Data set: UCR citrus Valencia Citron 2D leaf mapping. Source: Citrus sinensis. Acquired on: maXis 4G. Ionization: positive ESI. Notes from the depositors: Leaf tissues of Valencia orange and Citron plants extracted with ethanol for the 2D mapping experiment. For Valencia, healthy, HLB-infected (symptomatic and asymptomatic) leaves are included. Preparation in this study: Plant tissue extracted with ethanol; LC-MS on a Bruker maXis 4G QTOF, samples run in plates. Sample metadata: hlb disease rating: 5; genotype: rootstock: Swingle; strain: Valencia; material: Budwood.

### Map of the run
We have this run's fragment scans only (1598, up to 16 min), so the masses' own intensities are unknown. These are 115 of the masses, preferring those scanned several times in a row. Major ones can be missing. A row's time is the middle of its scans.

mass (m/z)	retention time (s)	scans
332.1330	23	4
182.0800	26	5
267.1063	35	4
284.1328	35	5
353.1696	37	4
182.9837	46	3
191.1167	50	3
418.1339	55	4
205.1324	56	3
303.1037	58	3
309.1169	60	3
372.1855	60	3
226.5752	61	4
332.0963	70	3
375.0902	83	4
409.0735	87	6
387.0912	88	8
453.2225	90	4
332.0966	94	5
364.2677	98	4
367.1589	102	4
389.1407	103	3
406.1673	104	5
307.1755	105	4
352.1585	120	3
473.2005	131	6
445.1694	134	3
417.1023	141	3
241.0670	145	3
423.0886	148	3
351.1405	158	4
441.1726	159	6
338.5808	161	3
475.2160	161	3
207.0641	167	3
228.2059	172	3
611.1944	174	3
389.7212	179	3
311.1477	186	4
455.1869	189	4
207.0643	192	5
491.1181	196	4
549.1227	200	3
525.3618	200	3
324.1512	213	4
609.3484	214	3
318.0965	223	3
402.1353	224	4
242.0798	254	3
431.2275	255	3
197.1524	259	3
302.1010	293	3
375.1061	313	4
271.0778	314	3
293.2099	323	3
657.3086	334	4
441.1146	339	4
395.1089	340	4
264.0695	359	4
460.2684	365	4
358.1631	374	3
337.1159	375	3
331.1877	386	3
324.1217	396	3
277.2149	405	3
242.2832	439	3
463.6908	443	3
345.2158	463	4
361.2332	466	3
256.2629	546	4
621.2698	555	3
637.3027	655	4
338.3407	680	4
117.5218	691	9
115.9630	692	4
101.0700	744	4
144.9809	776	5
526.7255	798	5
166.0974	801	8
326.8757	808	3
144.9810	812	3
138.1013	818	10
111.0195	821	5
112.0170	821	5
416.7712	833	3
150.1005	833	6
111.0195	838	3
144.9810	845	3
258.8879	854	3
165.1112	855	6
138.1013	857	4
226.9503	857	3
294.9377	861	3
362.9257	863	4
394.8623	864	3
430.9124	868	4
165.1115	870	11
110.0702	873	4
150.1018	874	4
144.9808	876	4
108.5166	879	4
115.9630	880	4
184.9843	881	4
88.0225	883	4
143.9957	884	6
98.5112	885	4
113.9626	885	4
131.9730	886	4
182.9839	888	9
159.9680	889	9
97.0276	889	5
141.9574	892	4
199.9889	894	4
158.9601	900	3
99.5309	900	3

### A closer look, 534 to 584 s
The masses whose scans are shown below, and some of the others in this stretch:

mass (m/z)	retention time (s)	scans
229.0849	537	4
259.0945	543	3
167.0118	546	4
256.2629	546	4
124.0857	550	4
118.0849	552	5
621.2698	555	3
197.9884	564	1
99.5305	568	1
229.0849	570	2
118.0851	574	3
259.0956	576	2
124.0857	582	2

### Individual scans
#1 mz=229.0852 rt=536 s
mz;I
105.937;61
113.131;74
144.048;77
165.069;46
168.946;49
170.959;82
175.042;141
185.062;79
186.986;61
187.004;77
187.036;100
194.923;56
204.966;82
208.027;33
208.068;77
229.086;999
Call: Ion formula C14H13O3+; adduct and structure open. This scan alone may not settle the call.

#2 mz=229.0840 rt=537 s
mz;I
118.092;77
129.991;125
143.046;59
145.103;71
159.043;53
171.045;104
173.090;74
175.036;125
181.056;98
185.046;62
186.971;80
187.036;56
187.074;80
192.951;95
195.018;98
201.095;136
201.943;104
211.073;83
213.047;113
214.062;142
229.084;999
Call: C14H13O3+; most likely C14H12O3 as [M+H]+. No structure assigned.

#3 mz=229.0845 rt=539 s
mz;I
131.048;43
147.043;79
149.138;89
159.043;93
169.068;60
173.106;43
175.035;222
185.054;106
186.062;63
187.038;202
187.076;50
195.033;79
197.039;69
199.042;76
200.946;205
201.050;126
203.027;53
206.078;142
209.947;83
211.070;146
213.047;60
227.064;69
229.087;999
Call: Neutral losses: C3H6 to 187.038. No confident formula. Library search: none.

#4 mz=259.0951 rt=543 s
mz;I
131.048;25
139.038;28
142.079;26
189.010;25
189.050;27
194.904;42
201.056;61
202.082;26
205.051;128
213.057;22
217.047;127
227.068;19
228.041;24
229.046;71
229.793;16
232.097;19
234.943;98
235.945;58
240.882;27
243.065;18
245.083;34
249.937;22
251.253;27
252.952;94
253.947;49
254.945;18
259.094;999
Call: C15H15O4+; most likely C15H14O4 as [M+H]+. No structure assigned.

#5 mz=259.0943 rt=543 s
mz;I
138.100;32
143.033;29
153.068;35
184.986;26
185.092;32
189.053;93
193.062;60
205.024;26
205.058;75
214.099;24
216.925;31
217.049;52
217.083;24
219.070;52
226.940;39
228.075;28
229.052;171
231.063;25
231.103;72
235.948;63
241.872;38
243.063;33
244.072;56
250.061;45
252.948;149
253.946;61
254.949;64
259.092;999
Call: Ion formula C15H15O4+; adduct and structure open. This scan alone may not settle the call.

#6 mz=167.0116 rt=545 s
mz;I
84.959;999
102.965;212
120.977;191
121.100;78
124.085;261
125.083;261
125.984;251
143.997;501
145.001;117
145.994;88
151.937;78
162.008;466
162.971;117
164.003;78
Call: Likely calcium adduct ion: CaC5H7N2O2+. Estimated probability 0.86.

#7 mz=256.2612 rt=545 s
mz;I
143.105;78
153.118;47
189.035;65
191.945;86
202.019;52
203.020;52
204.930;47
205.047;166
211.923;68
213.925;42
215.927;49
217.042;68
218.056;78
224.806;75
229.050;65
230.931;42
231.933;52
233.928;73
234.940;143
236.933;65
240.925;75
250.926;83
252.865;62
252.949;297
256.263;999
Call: Tentative composition C16H34NO+. This scan alone may not settle the call.

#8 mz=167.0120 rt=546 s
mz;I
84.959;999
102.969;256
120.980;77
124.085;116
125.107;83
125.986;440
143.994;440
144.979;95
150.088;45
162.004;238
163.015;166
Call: Reads as inorganic or metal-containing ion. Estimated probability 0.80.

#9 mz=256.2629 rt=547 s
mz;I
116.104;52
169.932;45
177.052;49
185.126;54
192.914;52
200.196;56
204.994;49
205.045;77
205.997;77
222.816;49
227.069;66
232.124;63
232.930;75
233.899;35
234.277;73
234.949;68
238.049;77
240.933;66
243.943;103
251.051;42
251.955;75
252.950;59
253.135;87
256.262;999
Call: Tentative composition C16H34NO+. This scan alone may not settle the call.

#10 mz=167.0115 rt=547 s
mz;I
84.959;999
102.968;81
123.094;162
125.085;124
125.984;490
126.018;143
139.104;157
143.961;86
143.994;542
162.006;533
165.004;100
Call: Reads as inorganic or metal-containing ion. Estimated probability 0.80.

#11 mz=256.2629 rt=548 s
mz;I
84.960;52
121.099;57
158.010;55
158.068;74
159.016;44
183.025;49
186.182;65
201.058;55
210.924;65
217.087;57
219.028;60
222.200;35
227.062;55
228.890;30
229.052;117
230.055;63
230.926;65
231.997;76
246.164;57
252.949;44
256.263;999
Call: Tentative composition C16H34NO+. This scan alone may not settle the call.

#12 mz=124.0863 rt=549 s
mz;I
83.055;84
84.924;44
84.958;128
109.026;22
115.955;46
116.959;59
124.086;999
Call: Ion formula C6H10N3+; adduct and structure open. This scan alone may not settle the call.

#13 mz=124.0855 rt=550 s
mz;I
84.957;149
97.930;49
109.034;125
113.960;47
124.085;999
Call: Tentative composition C6H10N3+. This scan alone may not settle the call.

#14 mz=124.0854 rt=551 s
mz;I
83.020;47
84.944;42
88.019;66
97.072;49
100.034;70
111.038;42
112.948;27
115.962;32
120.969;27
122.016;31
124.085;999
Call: Ion formula C6H10N3+; adduct and structure open. This scan alone may not settle the call.

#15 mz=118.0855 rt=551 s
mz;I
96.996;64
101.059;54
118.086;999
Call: Ion formula C5H12NO2+; adduct and structure open. This scan alone may not settle the call.

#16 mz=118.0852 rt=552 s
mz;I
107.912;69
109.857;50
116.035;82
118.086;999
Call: Tentative composition C5H12NO2+.

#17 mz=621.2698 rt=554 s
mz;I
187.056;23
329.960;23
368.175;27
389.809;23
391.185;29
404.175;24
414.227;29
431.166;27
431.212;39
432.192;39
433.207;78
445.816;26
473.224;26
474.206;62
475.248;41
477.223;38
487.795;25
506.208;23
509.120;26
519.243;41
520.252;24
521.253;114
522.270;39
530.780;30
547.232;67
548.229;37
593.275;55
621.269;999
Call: Neutral losses: CO to 593.275. No confident formula. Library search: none.

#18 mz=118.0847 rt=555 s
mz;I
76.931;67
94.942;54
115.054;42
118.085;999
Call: Ion formula C5H12NO2+; adduct and structure open. This scan alone may not settle the call.

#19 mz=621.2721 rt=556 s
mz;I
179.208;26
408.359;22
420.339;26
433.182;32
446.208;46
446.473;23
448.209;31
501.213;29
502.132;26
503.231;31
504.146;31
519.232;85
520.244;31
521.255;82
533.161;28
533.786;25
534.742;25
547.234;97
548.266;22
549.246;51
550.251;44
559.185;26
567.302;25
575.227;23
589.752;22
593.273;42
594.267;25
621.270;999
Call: Neutral losses: CO to 593.273, C2H6O to 575.227. No confident formula. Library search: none.

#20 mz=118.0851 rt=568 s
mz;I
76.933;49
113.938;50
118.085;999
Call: Tentative composition C5H12NO2+. This scan alone may not settle the call.

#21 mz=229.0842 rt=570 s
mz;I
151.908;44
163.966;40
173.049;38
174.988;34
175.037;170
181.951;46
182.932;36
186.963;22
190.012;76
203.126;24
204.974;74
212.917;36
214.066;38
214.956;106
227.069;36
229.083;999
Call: Ion formula C14H13O3+; adduct and structure open. This scan alone may not settle the call.

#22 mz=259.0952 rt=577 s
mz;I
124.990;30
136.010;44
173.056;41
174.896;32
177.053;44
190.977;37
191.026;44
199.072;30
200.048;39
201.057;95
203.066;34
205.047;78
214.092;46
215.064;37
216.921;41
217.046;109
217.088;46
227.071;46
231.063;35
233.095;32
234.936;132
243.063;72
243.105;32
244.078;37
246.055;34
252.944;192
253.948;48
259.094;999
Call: Ion formula C15H15O4+; adduct and structure open. This scan alone may not settle the call.

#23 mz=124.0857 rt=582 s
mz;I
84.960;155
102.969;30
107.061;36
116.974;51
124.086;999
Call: Tentative composition C6H10N3+.

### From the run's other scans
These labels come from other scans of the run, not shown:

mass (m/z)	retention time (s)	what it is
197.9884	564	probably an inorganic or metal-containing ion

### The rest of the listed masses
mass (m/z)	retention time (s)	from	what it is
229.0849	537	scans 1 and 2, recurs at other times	probably C14H12O3 [M+H]+ (perhaps background, or a peak's tail)
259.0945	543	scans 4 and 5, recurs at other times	probably C15H14O4 [M+H]+ (perhaps background, or a peak's tail)
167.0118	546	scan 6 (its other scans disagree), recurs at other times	probably a calcium adduct ion (perhaps background, or a peak's tail)
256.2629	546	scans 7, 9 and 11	tentatively C16H34NO+
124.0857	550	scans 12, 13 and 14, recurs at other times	probably C6H10N3+ (perhaps background, or a peak's tail)
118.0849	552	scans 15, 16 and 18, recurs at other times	probably C5H12NO2+ (perhaps background, or a peak's tail)
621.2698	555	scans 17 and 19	no label
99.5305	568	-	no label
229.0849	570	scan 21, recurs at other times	probably C14H13O3+ (perhaps background, or a peak's tail)
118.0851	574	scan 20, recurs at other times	tentatively C5H12NO2+ (perhaps background, or a peak's tail)
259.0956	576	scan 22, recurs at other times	probably C15H15O4+ (perhaps background, or a peak's tail)
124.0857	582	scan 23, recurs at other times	tentatively C6H10N3+ (perhaps background, or a peak's tail)